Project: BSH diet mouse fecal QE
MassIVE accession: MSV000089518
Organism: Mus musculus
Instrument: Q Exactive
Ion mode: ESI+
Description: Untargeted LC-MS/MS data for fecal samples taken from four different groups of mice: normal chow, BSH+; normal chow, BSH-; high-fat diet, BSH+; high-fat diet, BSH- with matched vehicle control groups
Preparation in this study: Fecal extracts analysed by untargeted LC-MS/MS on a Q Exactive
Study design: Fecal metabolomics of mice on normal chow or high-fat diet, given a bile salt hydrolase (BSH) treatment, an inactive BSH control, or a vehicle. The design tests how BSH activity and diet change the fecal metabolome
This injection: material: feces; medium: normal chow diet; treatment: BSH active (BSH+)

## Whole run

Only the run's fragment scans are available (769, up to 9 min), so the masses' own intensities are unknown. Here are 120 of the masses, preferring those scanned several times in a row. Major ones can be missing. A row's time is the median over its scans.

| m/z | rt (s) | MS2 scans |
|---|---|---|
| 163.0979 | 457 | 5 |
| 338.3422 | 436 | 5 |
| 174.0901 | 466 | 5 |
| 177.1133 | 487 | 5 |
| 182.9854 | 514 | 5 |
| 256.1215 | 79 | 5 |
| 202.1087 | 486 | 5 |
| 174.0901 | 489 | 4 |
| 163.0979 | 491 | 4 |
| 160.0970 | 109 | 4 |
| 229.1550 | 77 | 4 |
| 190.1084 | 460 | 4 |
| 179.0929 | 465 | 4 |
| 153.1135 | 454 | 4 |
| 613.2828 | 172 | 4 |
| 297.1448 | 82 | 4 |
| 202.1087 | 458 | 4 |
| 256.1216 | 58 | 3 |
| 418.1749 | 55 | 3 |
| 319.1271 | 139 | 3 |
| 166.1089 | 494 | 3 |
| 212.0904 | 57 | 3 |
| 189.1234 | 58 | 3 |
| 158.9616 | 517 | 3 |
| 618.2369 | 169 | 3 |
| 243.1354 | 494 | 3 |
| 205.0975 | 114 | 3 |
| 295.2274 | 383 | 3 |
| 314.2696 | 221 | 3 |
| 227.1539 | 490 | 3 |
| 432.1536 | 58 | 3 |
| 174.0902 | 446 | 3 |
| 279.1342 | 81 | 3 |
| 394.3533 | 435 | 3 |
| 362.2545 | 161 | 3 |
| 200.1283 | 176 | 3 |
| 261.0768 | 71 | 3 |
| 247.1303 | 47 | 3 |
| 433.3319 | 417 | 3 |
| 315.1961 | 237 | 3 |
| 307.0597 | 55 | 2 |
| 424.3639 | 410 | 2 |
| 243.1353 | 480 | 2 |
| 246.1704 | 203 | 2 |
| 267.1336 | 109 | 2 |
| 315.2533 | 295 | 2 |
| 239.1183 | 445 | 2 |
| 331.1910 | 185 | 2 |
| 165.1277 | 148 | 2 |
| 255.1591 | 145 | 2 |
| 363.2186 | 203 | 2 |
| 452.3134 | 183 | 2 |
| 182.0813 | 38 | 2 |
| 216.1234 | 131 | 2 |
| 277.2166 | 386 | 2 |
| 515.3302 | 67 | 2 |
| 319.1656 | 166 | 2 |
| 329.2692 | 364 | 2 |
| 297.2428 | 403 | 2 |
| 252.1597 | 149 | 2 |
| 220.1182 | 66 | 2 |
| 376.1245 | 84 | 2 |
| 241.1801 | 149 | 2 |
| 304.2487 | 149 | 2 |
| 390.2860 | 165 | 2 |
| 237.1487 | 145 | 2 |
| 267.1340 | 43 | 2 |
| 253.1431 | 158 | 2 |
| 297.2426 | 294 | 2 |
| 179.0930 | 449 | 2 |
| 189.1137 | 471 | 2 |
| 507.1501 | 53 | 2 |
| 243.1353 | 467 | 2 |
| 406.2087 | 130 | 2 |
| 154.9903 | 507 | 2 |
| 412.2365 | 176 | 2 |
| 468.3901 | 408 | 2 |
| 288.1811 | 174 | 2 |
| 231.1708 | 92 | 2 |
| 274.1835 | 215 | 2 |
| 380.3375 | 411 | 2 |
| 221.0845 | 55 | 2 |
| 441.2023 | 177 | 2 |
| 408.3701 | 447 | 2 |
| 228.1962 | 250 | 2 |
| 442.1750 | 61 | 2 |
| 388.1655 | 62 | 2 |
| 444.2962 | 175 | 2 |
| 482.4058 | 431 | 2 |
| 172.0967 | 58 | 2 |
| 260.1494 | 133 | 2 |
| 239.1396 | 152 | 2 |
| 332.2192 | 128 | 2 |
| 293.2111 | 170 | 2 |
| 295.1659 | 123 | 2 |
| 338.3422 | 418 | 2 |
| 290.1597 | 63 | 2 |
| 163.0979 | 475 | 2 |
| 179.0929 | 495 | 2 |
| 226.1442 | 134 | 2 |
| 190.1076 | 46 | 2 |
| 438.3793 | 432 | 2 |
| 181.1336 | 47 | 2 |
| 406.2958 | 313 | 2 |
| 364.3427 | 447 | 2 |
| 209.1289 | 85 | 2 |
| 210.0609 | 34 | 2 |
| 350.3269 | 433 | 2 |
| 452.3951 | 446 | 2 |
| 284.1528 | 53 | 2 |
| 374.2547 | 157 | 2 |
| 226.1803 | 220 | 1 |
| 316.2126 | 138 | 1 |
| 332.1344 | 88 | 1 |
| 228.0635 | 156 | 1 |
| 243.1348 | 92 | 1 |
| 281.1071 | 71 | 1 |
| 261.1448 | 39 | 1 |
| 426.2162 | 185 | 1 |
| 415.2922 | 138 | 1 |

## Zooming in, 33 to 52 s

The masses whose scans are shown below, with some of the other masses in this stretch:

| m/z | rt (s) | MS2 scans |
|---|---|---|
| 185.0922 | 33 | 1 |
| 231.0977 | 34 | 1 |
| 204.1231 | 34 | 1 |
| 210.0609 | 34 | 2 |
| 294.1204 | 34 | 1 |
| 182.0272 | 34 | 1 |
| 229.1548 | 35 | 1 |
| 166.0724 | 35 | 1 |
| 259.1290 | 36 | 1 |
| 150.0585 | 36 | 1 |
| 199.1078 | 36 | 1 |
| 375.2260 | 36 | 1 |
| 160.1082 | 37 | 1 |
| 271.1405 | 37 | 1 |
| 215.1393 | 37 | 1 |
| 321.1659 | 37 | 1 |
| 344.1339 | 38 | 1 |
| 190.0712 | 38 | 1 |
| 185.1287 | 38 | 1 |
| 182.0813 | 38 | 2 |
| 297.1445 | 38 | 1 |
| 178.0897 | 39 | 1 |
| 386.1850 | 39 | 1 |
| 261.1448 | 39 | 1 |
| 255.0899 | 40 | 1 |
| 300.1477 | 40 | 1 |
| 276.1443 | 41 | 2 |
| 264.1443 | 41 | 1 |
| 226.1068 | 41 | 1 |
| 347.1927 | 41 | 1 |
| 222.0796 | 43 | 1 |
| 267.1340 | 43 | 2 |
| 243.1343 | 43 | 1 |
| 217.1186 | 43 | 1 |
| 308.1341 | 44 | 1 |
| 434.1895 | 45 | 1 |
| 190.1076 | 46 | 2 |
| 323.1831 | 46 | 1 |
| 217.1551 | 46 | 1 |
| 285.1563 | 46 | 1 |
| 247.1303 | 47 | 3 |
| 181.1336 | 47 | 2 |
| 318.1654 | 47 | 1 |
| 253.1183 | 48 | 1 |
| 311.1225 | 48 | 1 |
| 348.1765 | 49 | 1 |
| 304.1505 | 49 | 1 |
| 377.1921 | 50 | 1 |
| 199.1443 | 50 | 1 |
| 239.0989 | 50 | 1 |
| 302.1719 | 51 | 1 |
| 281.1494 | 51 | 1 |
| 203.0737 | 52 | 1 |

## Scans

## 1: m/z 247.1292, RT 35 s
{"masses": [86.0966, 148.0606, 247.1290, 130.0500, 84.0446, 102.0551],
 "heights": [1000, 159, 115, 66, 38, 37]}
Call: Likely formula C10H18N2O5 ([M+H]+, ion C10H19N2O5+).
Ranked candidates for C10H18N2O5 [M+H]+: Ile-Asp, CCC(C)C(N)C(=O)NC(CC(=O)O)C(=O)O (0.46); Leu-Asp, CC(C)CC(N)C(=O)NC(CC(=O)O)C(=O)O (0.06); other (0.48)
Peak formulas, by exact mass: 86.0966: C5H12N+; 130.0500: C5H8NO3+; 148.0606: C5H10NO4+ (loss of C5H9NO); 247.1290: C10H19N2O5+ precursor

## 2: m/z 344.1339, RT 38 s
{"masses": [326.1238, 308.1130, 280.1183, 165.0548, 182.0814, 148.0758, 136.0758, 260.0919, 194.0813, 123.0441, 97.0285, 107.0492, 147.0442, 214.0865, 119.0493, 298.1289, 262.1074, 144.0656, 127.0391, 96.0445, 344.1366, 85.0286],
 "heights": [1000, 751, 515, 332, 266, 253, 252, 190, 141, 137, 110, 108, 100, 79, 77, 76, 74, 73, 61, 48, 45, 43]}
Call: Likely formula C15H21NO8 ([M+H]+, ion C15H22NO8+).
Ranked candidates for C15H21NO8 [M+H]+: N-(1-deoxy-fructopyranos-1-yl)-tyrosine betaine, O=C(O)C(Cc1ccc(O)cc1)NCC1(O)OCC(O)C(O)C1O (0.18); N-Fructosyl tyrosine, O=C(O)C(Cc1ccc(O)cc1)NCC1(O)OC(CO)C(O)C1O (0.17); O=C(O)C(Cc1ccc(O)cc1)NCC(=O)C(O)C(O)C(O)CO (0.03); other (0.62)
Peak formulas, by exact mass: 85.0286: C4H5O2+; 96.0445: C5H6NO+; 97.0285: C5H5O2+; 107.0492: C7H7O+; 119.0493: C8H7O+; 123.0441: C7H7O2+; 127.0391: C6H7O3+; 136.0758: C8H10NO+; 144.0656: C6H10NO3+; 147.0442: C9H7O2+; 148.0758: C9H10NO+; 165.0548: C9H9O3+; 182.0814: C9H12NO3+; 194.0813: C10H12NO3+; 214.0865: C13H12NO2+; 260.0919: C14H14NO4+; 262.1074: C14H16NO4+; 280.1183: C14H18NO5+ (loss of CH2O2 + H2O); 298.1289: C14H20NO6+ (loss of CH2O2); 308.1130: C15H18NO6+ (loss of 2 H2O); 326.1238: C15H20NO7+ (loss of H2O); 344.1366: C15H22NO8+ precursor

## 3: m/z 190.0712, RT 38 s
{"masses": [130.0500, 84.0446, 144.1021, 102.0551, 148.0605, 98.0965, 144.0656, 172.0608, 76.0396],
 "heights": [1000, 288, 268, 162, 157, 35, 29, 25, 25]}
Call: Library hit: N-acetyl-dl-glutamic acid; C7H11NO5; [M+H]+; CC(O)=NC(CCC(=O)O)C(=O)O.
Peak formulas, by exact mass: 84.0446: C4H6NO+; 102.0551: C4H8NO2+ (loss of C3H4O3); 130.0500: C5H8NO3+ (loss of C2H4O2); 144.0656: C6H10NO3+ (loss of CH2O2); 148.0605: C5H10NO4+ (loss of C2H2O); 172.0608: C7H10NO4+ (loss of H2O)

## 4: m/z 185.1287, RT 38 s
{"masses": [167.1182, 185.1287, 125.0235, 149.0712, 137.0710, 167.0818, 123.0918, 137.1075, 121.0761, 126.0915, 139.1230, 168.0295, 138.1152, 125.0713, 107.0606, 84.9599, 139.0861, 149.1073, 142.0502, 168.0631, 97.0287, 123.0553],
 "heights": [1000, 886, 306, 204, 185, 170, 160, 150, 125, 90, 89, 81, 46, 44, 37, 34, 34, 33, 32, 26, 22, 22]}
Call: Ion formula C9H17N2O2+; adduct and structure open.
Peak formulas, by exact mass: 121.0761: C7H9N2+; 123.0918: C7H11N2+ (loss of C2H6O2); 125.0713: C6H9N2O+ (loss of C3H8O); 126.0915: C7H12NO+ (loss of C2H5NO); 137.0710: C7H9N2O+; 137.1075: C8H13N2+ (loss of CH4O2); 139.1230: C8H15N2+ (loss of CH2O2); 167.1182: C9H15N2O+ (loss of H2O); 185.1287: C9H17N2O2+ precursor

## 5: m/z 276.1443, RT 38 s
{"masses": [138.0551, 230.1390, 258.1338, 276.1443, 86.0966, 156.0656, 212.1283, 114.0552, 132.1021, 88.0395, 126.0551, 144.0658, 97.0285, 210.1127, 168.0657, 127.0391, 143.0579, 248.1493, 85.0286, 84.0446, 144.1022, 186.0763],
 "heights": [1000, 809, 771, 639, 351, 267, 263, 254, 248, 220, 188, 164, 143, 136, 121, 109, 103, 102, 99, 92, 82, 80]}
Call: Ion formula C12H22NO6+; adduct and structure open.
Ranked candidates for C12H23NO7 [M+H-H2O]+: CC(C)CC(NC(C=O)C(O)C(O)C(O)CO)C(=O)O (0.24); CC(C)CC(NCC(=O)C(O)C(O)C(O)CO)C(=O)O (0.06); other (0.70)
Peak formulas, by exact mass: 84.0446: C4H6NO+; 85.0286: C4H5O2+; 86.0966: C5H12N+; 88.0395: C3H6NO2+; 97.0285: C5H5O2+; 114.0552: C5H8NO2+; 126.0551: C6H8NO2+; 127.0391: C6H7O3+; 132.1021: C6H14NO2+; 138.0551: C7H8NO2+; 144.0658: C6H10NO3+; 144.1022: C7H14NO2+; 156.0656: C7H10NO3+; 186.0763: C8H12NO4+ (loss of C4H10O2); 210.1127: C11H16NO3+; 212.1283: C11H18NO3+ (loss of CH2O2 + H2O); 230.1390: C11H20NO4+ (loss of CH2O2); 248.1493: C11H22NO5+ (loss of CO); 258.1338: C12H20NO5+ (loss of H2O); 276.1443: C12H22NO6+ precursor

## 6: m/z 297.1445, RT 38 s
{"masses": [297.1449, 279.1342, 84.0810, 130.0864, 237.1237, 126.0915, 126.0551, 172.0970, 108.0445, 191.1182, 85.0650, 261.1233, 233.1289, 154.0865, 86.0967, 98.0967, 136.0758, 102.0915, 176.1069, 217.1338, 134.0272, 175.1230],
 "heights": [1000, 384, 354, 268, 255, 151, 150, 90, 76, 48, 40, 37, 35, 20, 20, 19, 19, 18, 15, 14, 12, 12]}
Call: Ion formula C14H21N2O5+; adduct and structure open. Class: Carboxylic acids and derivatives.
Ranked candidates: CC(=O)NC(CCCC[n+]1ccc(CO)c(O)c1)C(=O)O as [M]+ (0.10); CC(=O)NC(CCCC[n+]1cc(O)cc(CO)c1)C(=O)O as [M]+ (0.08); CC(=O)NC(CCCC[n+]1cc([O-])ccc1CO)C(=O)O as [M]+ (0.07); other (0.75)
Peak formulas, by exact mass: 84.0810: C5H10N+; 85.0650: C5H9O+; 86.0967: C5H12N+; 98.0967: C6H12N+; 102.0915: C5H12NO+; 108.0445: C6H6NO+; 126.0551: C6H8NO2+; 126.0915: C7H12NO+; 130.0864: C6H12NO2+; 136.0758: C8H10NO+; 154.0865: C8H12NO2+; 172.0970: C8H14NO3+; 191.1182: C11H15N2O+; 233.1289: C13H17N2O2+ (loss of CH2O2 + H2O); 237.1237: C12H17N2O3+ (loss of C2H4O2); 261.1233: C14H17N2O3+ (loss of 2 H2O); 279.1342: C14H19N2O4+ (loss of H2O); 297.1449: C14H21N2O5+ precursor

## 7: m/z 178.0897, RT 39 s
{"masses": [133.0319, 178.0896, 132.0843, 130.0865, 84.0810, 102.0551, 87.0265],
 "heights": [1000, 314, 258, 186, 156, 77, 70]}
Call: Likely formula C7H15NO2S ([M+H]+, ion C7H16NO2S+). Class: Carboxylic acids and derivatives.
Ranked candidates for C7H15NO2S [M+H]+: 2-(dimethylamino)-4-methylsulfanylbutanoic acid, CSCCC(C(=O)O)N(C)C (0.35); 2-(ethylamino)-4-methylsulfanylbutanoic acid, CCNC(CCSC)C(=O)O (0.06); other (0.59)
Peak formulas, by exact mass: 84.0810: C5H10N+ (loss of C2H6O2S); 87.0265: C4H7S+ (loss of C3H9NO2); 102.0551: C4H8NO2+ (loss of C3H8S); 130.0865: C6H12NO2+ (loss of CH4S); 132.0843: C6H14NS+ (loss of CH2O2); 133.0319: C5H9O2S+ (loss of C2H7N); 178.0896: C7H16NO2S+ precursor

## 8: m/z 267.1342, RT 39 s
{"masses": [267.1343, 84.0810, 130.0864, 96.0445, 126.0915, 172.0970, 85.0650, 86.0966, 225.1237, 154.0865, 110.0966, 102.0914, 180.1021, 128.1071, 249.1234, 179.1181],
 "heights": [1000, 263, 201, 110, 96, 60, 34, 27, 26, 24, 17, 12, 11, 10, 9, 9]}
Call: Likely formula C13H18N2O4 ([M+H]+, ion C13H19N2O4+).
Ranked candidates for C13H18N2O4 [M+H]+: CC(=O)NC(CCCCn1ccc(=O)cc1)C(=O)O (in silico) (0.12); CC(=O)NC(CCCC[n+]1cccc(O)c1)C(=O)[O-] (in silico) (0.03); other (0.85)
Peak formulas, by exact mass: 84.0810: C5H10N+; 85.0650: C5H9O+; 86.0966: C5H12N+; 96.0445: C5H6NO+; 102.0914: C5H12NO+; 110.0966: C7H12N+; 126.0915: C7H12NO+; 130.0864: C6H12NO2+; 154.0865: C8H12NO2+; 172.0970: C8H14NO3+ (loss of C5H5NO); 180.1021: C10H14NO2+ (loss of C3H5NO2); 225.1237: C11H17N2O3+ (loss of C2H2O); 267.1343: C13H19N2O4+ precursor

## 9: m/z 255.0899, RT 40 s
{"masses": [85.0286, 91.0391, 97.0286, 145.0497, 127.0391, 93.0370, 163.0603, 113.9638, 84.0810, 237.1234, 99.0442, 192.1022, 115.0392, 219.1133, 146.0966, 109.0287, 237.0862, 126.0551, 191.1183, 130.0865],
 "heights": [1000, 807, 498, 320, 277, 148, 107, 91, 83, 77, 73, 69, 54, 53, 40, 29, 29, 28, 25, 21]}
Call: Likely formula C9H18O6S ([M+H]+, ion C9H19O6S+).
Peak formulas, by exact mass: 85.0286: C4H5O2+; 91.0391: C3H7O3+; 93.0370: C3H9OS+; 97.0286: C5H5O2+; 99.0442: C5H7O2+; 115.0392: C5H7O3+; 127.0391: C6H7O3+; 145.0497: C6H9O4+; 163.0603: C6H11O5+ (loss of C3H8OS)

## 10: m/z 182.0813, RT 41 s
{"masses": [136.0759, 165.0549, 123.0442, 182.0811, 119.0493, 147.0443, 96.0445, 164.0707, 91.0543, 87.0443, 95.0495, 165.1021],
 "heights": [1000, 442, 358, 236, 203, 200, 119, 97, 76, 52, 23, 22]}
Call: [M+H]+ of Tyrosine (C9H11NO3); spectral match. NC(Cc1ccc(O)cc1)C(=O)O.
Peak formulas, by exact mass: 91.0543: C7H7+ (loss of C2H5NO3); 95.0495: C6H7O+ (loss of C3H5NO2); 119.0493: C8H7O+ (loss of CH5NO2); 123.0442: C7H7O2+ (loss of C2H5NO); 136.0759: C8H10NO+ (loss of CH2O2); 147.0443: C9H7O2+ (loss of H2O + NH3); 165.0549: C9H9O3+ (loss of NH3); 182.0811: C9H12NO3+ precursor

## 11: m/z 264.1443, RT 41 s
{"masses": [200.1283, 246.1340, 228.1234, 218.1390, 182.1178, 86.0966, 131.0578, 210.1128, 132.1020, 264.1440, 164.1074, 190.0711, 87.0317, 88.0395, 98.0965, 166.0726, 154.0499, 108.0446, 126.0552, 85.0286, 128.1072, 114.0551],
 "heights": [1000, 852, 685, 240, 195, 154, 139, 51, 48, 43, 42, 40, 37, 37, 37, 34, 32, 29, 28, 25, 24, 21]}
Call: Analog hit: a known compound | CC(C)CC(NC(C=O)C(O)C(O)C(O)CO)C(=O)O | [M+H]+ | delta -30.0106 | -CH2O. Likely C11H21NO6, observed as [M+H]+. The link is tentative.
Peak formulas, by exact mass: 85.0286: C4H5O2+; 86.0966: C5H12N+; 88.0395: C3H6NO2+; 98.0965: C6H12N+; 114.0551: C5H8NO2+; 126.0552: C6H8NO2+; 128.1072: C7H14NO+; 132.1020: C6H14NO2+; 164.1074: C10H14NO+; 182.1178: C10H16NO2+; 190.0711: C7H12NO5+ (loss of C4H10O); 200.1283: C10H18NO3+ (loss of CH2O2 + H2O); 210.1128: C11H16NO3+ (loss of 3 H2O); 218.1390: C10H20NO4+ (loss of CH2O2); 228.1234: C11H18NO4+ (loss of 2 H2O); 246.1340: C11H20NO5+ (loss of H2O); 264.1440: C11H22NO6+ precursor

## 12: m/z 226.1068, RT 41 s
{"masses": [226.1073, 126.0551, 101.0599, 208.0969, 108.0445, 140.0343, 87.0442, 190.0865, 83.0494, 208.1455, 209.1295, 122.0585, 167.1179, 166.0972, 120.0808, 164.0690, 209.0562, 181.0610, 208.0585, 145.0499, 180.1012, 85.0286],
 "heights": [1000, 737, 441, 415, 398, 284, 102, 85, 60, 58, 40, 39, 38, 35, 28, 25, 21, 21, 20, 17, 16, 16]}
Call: Likely formula C11H15NO4 ([M+H]+, ion C11H16NO4+).
Peak formulas, by exact mass: 83.0494: C5H7O+; 87.0442: C4H7O2+; 101.0599: C5H9O2+; 108.0445: C6H6NO+; 126.0551: C6H8NO2+; 140.0343: C6H6NO3+ (loss of C5H10O); 190.0865: C11H12NO2+ (loss of 2 H2O); 208.0969: C11H14NO3+ (loss of H2O); 226.1073: C11H16NO4+ precursor

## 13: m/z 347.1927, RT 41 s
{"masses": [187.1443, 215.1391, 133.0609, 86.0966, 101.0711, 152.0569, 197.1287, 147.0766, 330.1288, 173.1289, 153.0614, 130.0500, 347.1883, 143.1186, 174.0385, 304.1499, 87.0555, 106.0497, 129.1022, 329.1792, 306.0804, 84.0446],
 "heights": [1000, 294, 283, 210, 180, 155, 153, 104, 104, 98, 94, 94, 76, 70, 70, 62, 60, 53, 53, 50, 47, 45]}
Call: Likely formula C14H26N4O6 ([M+H]+, ion C14H27N4O6+). Class: Polypeptides.
Ranked candidates for C14H26N4O6 [M+H]+: Thr-Leu-Asn, CC(C)CC(NC(=O)C(N)C(C)O)C(=O)NC(CC(N)=O)C(=O)O (0.12); Thr-Ile-Asn, CCC(C)C(NC(=O)C(N)C(C)O)C(=O)NC(CC(N)=O)C(=O)O (0.03); other (0.85)
Peak formulas, by exact mass: 84.0446: C4H6NO+; 86.0966: C5H12N+; 87.0555: C3H7N2O+; 101.0711: C4H9N2O+; 106.0497: C3H8NO3+; 129.1022: C6H13N2O+; 130.0500: C5H8NO3+; 133.0609: C4H9N2O3+; 143.1186: C7H15N2O+; 147.0766: C5H11N2O3+; 173.1289: C8H17N2O2+; 187.1443: C9H19N2O2+; 197.1287: C10H17N2O2+; 215.1391: C10H19N2O3+; 304.1499: C12H22N3O6+ (loss of C2H5N)

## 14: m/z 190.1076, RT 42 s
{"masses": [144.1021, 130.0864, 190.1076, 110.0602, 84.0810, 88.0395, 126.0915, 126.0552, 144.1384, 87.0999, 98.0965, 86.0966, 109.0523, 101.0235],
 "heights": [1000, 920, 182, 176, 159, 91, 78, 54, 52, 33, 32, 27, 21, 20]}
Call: Ion formula C8H16NO4+; adduct and structure open.
Peak formulas, by exact mass: 84.0810: C5H10N+; 88.0395: C3H6NO2+; 110.0602: C6H8NO+; 126.0552: C6H8NO2+; 126.0915: C7H12NO+ (loss of CH2O2 + H2O); 130.0864: C6H12NO2+ (loss of C2H4O2); 144.1021: C7H14NO2+ (loss of CH2O2); 190.1076: C8H16NO4+ precursor

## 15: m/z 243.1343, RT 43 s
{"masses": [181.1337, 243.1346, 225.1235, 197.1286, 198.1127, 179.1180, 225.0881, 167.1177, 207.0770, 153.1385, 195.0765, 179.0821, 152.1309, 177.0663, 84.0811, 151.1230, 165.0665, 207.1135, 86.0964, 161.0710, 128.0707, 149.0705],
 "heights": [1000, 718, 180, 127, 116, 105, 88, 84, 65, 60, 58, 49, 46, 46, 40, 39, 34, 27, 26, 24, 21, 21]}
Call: Ion formula C11H19N2O4+; adduct and structure open.
Peak formulas, by exact mass: 153.1385: C9H17N2+ (loss of C2H2O4); 167.1177: C9H15N2O+ (loss of C2H4O3); 177.0663: C9H9N2O2+; 179.0821: C9H11N2O2+; 179.1180: C10H15N2O+ (loss of CH2O2 + H2O); 181.1337: C10H17N2O+ (loss of CH2O3); 195.0765: C9H11N2O3+; 197.1286: C10H17N2O2+ (loss of CH2O2); 198.1127: C10H16NO3+ (loss of CH3NO); 225.1235: C11H17N2O3+ (loss of H2O); 243.1346: C11H19N2O4+ precursor

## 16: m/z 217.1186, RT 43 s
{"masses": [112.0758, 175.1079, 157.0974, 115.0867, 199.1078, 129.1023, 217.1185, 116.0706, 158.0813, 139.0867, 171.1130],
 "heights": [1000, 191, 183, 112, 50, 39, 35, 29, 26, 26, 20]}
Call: Level 3: C9H16N2O4 | [M+H]+ | 2,5-Bis(acetylamino)pentanoic acid or isomer | CC(=O)NCCCC(NC(C)=O)C(=O)O.
Peak formulas, by exact mass: 112.0758: C6H10NO+; 115.0867: C5H11N2O+; 116.0706: C5H10NO2+; 129.1023: C6H13N2O+ (loss of C3H4O3); 139.0867: C7H11N2O+ (loss of C2H6O3); 157.0974: C7H13N2O2+ (loss of C2H4O2); 158.0813: C7H12NO3+ (loss of C2H5NO); 171.1130: C8H15N2O2+ (loss of CH2O2); 175.1079: C7H15N2O3+ (loss of C2H2O); 199.1078: C9H15N2O3+ (loss of H2O); 217.1185: C9H17N2O4+ precursor

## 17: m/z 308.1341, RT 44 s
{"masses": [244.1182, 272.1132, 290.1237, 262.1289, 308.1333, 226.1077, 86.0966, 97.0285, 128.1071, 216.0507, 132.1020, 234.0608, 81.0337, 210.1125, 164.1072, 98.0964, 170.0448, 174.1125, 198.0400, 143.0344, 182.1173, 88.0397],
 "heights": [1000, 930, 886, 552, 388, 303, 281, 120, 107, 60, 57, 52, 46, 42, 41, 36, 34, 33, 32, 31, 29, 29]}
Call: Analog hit: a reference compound | CC(C)CC(NC(C=O)C(O)C(O)C(O)CO)C(=O)O | [M+H]+ | delta +13.9793 | +O -H2. So [M+H]+ of C12H21NO8. Likely change: CH2 oxidized to a carbonyl. Treat the relationship as a lead only.
Peak formulas, by exact mass: 86.0966: C5H12N+; 97.0285: C5H5O2+; 128.1071: C7H14NO+; 132.1020: C6H14NO2+; 164.1072: C10H14NO+; 174.1125: C8H16NO3+; 182.1173: C10H16NO2+; 210.1125: C11H16NO3+; 226.1077: C11H16NO4+; 234.0608: C8H12NO7+ (loss of C4H10O); 244.1182: C11H18NO5+ (loss of CH2O2 + H2O); 262.1289: C11H20NO6+ (loss of CH2O2); 272.1132: C12H18NO6+ (loss of 2 H2O); 290.1237: C12H20NO7+ (loss of H2O); 308.1333: C12H22NO8+ precursor

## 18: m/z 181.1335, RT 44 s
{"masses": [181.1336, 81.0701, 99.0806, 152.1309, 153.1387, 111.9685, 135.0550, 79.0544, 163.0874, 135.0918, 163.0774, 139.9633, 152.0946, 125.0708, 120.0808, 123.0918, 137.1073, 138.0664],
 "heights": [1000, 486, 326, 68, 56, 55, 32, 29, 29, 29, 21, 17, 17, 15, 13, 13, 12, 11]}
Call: Ion formula C10H17N2O+; adduct and structure open.
Peak formulas, by exact mass: 79.0544: C6H7+; 81.0701: C6H9+; 99.0806: C6H11O+ (loss of C4H6N2); 135.0918: C8H11N2+ (loss of C2H6O); 153.1387: C9H17N2+ (loss of CO); 181.1336: C10H17N2O+ precursor

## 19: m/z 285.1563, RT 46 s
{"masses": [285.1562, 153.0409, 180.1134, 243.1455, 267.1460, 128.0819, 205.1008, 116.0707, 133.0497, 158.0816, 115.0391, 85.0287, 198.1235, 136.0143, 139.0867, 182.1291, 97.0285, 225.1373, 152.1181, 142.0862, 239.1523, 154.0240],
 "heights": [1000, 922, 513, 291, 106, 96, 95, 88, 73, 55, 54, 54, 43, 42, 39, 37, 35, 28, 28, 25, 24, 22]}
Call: Tentative composition C12H21N4O4+.
Peak formulas, by exact mass: 85.0287: C4H5O2+; 115.0391: C5H7O3+; 116.0707: C5H10NO2+; 128.0819: C5H10N3O+; 133.0497: C5H9O4+; 139.0867: C7H11N2O+; 153.0409: C5H5N4O2+; 158.0816: C7H12NO3+; 180.1134: C9H14N3O+; 182.1291: C9H16N3O+; 198.1235: C9H16N3O2+ (loss of C3H5NO2); 243.1455: C10H19N4O3+ (loss of C2H2O); 267.1460: C12H19N4O3+ (loss of H2O); 285.1562: C12H21N4O4+ precursor

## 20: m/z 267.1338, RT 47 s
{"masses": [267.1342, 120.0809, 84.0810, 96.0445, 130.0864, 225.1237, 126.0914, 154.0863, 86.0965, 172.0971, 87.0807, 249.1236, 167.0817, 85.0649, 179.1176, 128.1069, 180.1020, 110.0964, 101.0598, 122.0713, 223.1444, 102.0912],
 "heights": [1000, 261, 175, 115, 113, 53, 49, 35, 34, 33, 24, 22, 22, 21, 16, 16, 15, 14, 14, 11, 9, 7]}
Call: Tentative composition C13H19N2O4+.
Peak formulas, by exact mass: 84.0810: C5H10N+; 85.0649: C5H9O+; 86.0965: C5H12N+; 87.0807: C5H11O+; 96.0445: C5H6NO+; 101.0598: C5H9O2+; 110.0964: C7H12N+; 120.0809: C8H10N+; 126.0914: C7H12NO+; 128.1069: C7H14NO+; 130.0864: C6H12NO2+; 154.0863: C8H12NO2+; 167.0817: C8H11N2O2+; 172.0971: C8H14NO3+ (loss of C5H5NO); 179.1176: C10H15N2O+ (loss of C3H4O3); 180.1020: C10H14NO2+ (loss of C3H5NO2); 225.1237: C11H17N2O3+ (loss of C2H2O); 249.1236: C13H17N2O3+ (loss of H2O); 267.1342: C13H19N2O4+ precursor

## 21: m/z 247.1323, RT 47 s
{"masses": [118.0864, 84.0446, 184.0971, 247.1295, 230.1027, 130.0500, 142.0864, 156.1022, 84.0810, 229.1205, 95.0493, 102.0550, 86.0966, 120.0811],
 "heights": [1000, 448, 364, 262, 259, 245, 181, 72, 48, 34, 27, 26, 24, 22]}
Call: By mass alone: 84.0446 C4H6NO+. Often a marker: 84.0446 (glutamate or glutamine fragment); isomers are possible. No confident formula. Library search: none.

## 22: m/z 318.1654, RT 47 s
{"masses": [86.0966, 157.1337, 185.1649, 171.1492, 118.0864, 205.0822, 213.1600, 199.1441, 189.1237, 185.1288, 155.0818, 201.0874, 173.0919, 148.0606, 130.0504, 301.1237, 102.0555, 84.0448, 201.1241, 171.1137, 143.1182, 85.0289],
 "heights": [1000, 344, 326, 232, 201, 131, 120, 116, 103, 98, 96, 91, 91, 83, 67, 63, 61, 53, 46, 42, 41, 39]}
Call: Likely formula C13H23N3O6 ([M+H]+, ion C13H24N3O6+).
Peak formulas, by exact mass: 84.0448: C4H6NO+; 86.0966: C5H12N+; 102.0555: C4H8NO2+; 118.0864: C5H12NO2+; 130.0504: C5H8NO3+; 143.1182: C7H15N2O+; 148.0606: C5H10NO4+; 155.0818: C7H11N2O2+; 157.1337: C8H17N2O+; 171.1137: C8H15N2O2+; 171.1492: C9H19N2O+; 173.0919: C7H13N2O3+; 185.1288: C9H17N2O2+; 185.1649: C10H21N2O+; 189.1237: C8H17N2O3+; 199.1441: C10H19N2O2+; 201.0874: C8H13N2O4+; 201.1241: C9H17N2O3+; 205.0822: C7H13N2O5+; 213.1600: C11H21N2O2+

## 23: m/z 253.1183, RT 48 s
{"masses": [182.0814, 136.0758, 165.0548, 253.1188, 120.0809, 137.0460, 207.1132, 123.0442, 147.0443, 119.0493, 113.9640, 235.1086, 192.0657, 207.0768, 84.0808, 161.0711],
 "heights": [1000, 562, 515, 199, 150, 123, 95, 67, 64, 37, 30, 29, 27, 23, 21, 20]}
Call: Likely formula C12H16N2O4 ([M+H]+, ion C12H17N2O4+). Class: Carboxylic acids and derivatives.
Ranked candidates for C12H16N2O4 [M+H]+: CC(N)C(=O)NC(Cc1ccc(O)cc1)C(=O)O (0.50); CNCC(=O)NC(Cc1ccc(O)cc1)C(=O)O (0.03); other (0.47)
Peak formulas, by exact mass: 120.0809: C8H10N+; 123.0442: C7H7O2+; 136.0758: C8H10NO+; 147.0443: C9H7O2+; 165.0548: C9H9O3+ (loss of C3H8N2O); 182.0814: C9H12NO3+ (loss of C3H5NO); 207.1132: C11H15N2O2+ (loss of CH2O2); 253.1188: C12H17N2O4+ precursor

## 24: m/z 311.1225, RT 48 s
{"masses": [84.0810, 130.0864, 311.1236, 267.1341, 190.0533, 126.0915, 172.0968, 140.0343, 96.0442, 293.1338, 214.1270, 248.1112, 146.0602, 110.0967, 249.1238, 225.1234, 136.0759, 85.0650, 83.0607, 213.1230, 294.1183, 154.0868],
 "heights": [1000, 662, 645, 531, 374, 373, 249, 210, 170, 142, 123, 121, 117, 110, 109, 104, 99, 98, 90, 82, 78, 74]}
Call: By mass alone: 172.0968 C8H14NO3+, 154.0868 C8H12NO2+, 140.0343 C6H6NO3+, 136.0759 C8H10NO+, 130.0864 C6H12NO2+, 126.0915 C7H12NO+, 110.0967 C7H12N+, 96.0442 C5H6NO+, 85.0650 C5H9O+, 84.0810 C5H10N+, 83.0607 C4H7N2+. Often a marker: 84.0810 (lysine or pipecolate immonium); isomers are possible. No confident formula. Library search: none.

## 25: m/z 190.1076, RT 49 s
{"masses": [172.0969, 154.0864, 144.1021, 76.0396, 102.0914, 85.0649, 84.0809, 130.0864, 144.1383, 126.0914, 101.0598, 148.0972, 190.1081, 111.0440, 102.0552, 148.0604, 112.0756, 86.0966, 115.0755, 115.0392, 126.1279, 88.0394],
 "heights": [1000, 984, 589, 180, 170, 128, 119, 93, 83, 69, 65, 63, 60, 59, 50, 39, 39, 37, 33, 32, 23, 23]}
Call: Ion formula C8H16NO4+; adduct and structure open.
Peak formulas, by exact mass: 76.0396: C2H6NO2+; 84.0809: C5H10N+; 85.0649: C5H9O+; 101.0598: C5H9O2+ (loss of C3H7NO2); 102.0552: C4H8NO2+ (loss of C4H8O2); 102.0914: C5H12NO+ (loss of C3H4O3); 111.0440: C6H7O2+; 126.0914: C7H12NO+ (loss of CH2O2 + H2O); 130.0864: C6H12NO2+ (loss of C2H4O2); 144.1021: C7H14NO2+ (loss of CH2O2); 148.0972: C6H14NO3+ (loss of C2H2O); 154.0864: C8H12NO2+ (loss of 2 H2O); 172.0969: C8H14NO3+ (loss of H2O); 190.1081: C8H16NO4+ precursor

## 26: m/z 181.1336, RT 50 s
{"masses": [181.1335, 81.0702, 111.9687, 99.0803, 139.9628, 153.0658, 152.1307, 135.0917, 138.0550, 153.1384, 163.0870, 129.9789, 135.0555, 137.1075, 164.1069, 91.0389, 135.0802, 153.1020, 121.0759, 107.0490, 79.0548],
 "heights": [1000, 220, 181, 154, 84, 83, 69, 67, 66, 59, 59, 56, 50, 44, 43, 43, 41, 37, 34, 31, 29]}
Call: Ion formula C10H17N2O+; adduct and structure open.
Peak formulas, by exact mass: 79.0548: C6H7+; 81.0702: C6H9+; 99.0803: C6H11O+ (loss of C4H6N2); 107.0490: C7H7O+ (loss of C3H10N2); 121.0759: C7H9N2+ (loss of C3H8O); 135.0802: C9H11O+ (loss of CH6N2); 135.0917: C8H11N2+ (loss of C2H6O); 137.1075: C8H13N2+ (loss of C2H4O); 153.1020: C8H13N2O+ (loss of C2H4); 153.1384: C9H17N2+ (loss of CO); 164.1069: C10H14NO+ (loss of NH3); 181.1335: C10H17N2O+ precursor

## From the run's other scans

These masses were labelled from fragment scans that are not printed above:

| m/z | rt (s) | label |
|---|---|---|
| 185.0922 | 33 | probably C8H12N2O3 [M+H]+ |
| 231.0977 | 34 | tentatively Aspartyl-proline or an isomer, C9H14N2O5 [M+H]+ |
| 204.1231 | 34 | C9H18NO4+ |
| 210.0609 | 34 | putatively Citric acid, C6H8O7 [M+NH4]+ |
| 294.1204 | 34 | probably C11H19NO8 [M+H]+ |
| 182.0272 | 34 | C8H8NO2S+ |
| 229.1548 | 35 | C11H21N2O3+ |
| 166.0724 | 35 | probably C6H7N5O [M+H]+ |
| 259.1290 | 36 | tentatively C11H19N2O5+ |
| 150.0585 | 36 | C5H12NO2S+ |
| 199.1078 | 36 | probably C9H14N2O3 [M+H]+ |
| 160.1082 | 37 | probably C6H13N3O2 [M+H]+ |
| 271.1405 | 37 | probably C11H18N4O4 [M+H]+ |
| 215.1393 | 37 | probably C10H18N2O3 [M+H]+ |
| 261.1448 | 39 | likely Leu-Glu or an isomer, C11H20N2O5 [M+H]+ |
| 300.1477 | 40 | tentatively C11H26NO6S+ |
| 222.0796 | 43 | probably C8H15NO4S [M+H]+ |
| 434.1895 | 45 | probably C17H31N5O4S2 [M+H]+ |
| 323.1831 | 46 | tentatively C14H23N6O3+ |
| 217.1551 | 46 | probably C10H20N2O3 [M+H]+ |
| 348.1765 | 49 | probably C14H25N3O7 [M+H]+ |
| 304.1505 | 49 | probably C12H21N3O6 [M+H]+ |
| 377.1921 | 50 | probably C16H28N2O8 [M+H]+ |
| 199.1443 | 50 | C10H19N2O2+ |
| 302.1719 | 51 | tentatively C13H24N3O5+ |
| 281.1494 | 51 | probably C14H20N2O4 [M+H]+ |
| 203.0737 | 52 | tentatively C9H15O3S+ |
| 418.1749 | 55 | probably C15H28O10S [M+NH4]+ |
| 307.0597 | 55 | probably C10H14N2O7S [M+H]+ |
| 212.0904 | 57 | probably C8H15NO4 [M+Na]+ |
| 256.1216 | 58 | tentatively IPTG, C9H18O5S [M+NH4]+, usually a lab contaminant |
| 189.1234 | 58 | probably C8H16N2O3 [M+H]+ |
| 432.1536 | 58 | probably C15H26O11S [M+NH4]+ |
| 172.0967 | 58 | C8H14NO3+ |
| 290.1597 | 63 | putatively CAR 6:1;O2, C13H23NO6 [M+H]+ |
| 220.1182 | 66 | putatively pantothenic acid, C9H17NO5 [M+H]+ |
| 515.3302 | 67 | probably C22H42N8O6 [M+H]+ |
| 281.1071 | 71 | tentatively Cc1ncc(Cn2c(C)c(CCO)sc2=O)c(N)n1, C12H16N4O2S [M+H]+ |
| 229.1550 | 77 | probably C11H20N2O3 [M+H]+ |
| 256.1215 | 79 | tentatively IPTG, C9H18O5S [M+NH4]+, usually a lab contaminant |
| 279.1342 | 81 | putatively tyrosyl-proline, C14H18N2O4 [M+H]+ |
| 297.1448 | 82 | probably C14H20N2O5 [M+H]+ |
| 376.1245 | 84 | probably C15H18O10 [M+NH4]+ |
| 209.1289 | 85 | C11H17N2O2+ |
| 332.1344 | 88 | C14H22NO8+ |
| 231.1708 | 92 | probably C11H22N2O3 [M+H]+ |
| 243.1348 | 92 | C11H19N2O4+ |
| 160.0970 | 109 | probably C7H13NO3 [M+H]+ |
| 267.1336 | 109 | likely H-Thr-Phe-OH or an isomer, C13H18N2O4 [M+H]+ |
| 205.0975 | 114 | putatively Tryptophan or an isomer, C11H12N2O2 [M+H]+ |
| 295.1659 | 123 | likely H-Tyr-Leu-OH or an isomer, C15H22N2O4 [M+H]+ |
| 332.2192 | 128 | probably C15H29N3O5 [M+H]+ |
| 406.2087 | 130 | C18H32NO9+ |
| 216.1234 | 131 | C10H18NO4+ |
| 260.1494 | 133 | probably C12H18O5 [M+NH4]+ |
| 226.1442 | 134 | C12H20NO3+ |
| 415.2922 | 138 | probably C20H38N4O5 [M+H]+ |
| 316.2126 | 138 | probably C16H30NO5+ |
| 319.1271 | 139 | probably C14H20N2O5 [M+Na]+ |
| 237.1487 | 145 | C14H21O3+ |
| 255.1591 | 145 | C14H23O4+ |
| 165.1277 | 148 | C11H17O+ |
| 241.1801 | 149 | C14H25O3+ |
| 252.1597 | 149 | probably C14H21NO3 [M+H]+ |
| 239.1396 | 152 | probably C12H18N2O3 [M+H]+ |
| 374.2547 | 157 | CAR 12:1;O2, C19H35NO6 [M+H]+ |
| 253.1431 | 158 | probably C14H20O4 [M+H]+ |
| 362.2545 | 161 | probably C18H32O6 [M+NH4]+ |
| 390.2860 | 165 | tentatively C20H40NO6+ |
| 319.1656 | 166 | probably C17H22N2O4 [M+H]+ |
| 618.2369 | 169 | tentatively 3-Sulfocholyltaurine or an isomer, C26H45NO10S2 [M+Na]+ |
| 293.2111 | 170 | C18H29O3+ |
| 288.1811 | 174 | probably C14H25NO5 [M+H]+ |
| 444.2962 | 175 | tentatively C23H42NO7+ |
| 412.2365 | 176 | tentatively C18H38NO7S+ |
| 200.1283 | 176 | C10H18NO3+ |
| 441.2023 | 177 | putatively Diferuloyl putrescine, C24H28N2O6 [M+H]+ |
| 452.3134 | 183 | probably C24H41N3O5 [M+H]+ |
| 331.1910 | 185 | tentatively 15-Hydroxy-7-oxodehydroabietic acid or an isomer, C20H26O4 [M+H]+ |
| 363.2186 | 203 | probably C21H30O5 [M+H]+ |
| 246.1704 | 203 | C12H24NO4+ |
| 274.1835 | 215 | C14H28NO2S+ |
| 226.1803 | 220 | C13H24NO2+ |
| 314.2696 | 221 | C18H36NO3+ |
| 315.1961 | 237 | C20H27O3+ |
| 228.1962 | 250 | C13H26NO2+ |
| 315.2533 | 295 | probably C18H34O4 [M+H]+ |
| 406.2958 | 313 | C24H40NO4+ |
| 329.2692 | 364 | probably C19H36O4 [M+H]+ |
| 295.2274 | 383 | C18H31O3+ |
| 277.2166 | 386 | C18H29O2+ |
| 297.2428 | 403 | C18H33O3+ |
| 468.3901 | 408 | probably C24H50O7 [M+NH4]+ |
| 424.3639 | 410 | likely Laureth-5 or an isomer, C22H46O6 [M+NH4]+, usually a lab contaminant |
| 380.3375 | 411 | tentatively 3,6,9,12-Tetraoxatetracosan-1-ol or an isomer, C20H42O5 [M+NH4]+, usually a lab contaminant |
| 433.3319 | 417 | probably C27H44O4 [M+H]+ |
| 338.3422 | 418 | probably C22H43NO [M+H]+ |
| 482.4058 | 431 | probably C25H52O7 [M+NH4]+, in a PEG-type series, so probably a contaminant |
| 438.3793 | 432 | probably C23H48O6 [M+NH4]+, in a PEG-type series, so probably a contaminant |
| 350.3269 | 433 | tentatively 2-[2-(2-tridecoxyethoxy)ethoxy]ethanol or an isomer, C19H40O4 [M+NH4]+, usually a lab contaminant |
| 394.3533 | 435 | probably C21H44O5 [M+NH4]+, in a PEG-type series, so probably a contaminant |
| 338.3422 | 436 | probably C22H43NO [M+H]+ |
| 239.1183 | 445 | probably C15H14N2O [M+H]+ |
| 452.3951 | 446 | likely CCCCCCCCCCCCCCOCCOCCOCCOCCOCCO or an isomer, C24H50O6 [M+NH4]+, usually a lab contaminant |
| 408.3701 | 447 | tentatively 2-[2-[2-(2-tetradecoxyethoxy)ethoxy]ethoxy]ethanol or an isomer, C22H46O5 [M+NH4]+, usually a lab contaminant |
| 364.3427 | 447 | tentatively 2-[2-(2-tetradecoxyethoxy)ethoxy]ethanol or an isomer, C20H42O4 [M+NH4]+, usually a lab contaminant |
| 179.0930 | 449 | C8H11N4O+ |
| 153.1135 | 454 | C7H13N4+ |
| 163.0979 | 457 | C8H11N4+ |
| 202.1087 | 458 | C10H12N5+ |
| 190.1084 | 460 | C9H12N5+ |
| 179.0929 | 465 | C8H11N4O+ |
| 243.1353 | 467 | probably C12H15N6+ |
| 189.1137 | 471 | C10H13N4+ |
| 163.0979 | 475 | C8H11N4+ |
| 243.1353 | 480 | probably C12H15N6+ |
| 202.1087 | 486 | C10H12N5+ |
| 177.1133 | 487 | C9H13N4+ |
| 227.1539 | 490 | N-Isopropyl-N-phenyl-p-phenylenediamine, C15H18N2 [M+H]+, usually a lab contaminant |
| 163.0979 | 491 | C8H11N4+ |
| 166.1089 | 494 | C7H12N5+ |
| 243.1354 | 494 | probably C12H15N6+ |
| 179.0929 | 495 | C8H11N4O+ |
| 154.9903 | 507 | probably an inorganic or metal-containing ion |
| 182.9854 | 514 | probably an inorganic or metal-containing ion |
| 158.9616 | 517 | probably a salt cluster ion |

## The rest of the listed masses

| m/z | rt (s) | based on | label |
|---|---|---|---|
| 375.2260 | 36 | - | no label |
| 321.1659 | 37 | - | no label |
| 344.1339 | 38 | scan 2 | probably C15H21NO8 [M+H]+ |
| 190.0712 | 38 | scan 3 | putatively N-acetyl-dl-glutamic acid, C7H11NO5 [M+H]+ |
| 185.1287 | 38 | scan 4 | C9H17N2O2+ |
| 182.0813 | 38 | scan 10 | putatively Tyrosine, C9H11NO3 [M+H]+ |
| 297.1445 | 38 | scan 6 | C14H21N2O5+ |
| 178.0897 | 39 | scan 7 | probably C7H15NO2S [M+H]+ |
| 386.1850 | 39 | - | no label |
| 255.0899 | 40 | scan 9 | probably C9H18O6S [M+H]+ |
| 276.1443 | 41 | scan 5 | C12H22NO6+ |
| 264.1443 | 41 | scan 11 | probably C11H21NO6 [M+H]+ |
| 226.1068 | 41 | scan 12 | probably C11H15NO4 [M+H]+ |
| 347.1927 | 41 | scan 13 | probably C14H26N4O6 [M+H]+ |
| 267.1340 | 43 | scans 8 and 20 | probably C13H18N2O4 [M+H]+ |
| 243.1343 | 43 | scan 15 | C11H19N2O4+ |
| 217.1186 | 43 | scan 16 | tentatively 2,5-Bis(acetylamino)pentanoic acid or an isomer, C9H16N2O4 [M+H]+ |
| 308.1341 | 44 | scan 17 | probably C12H21NO8 [M+H]+ |
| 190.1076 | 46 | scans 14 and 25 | C8H16NO4+ |
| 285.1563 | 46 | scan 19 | tentatively C12H21N4O4+ |
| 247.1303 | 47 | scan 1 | probably C10H18N2O5 [M+H]+ |
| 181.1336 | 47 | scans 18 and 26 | C10H17N2O+ |
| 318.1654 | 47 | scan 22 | probably C13H23N3O6 [M+H]+ |
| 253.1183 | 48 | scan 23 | probably C12H16N2O4 [M+H]+ |
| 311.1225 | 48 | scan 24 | no label |
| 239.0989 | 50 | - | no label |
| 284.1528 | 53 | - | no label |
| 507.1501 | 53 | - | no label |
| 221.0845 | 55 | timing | probably [M+H-H2O]+ of the molecule that gives 256.1216 (tentatively IPTG), usually a lab contaminant |
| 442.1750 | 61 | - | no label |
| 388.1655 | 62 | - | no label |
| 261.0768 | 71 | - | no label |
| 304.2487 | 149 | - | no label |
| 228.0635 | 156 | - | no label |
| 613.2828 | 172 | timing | probably [M+NH4]+ of the molecule that gives 618.2369 (tentatively 3-Sulfocholyltaurine or an isomer) |
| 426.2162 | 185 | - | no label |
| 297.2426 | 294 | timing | probably [M+H-H2O]+ of the molecule that gives 315.2533 (C18H34O4) |
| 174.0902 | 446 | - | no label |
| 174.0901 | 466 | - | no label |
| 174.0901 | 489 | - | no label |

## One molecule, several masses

- At 58 s, 2 masses probably come from one molecule, tentatively IPTG (C9H18O5S), usually a lab contaminant: 256.1216 [M+NH4]+ and 221.0845 [M+H-H2O]+.
- At 169 s, 2 masses probably come from one molecule, tentatively 3-Sulfocholyltaurine or an isomer (C26H45NO10S2): 618.2369 [M+Na]+ and 613.2828 [M+NH4]+.
- At 295 s, 2 masses probably come from one molecule, C18H34O4: 315.2533 [M+H]+ and 297.2426 [M+H-H2O]+.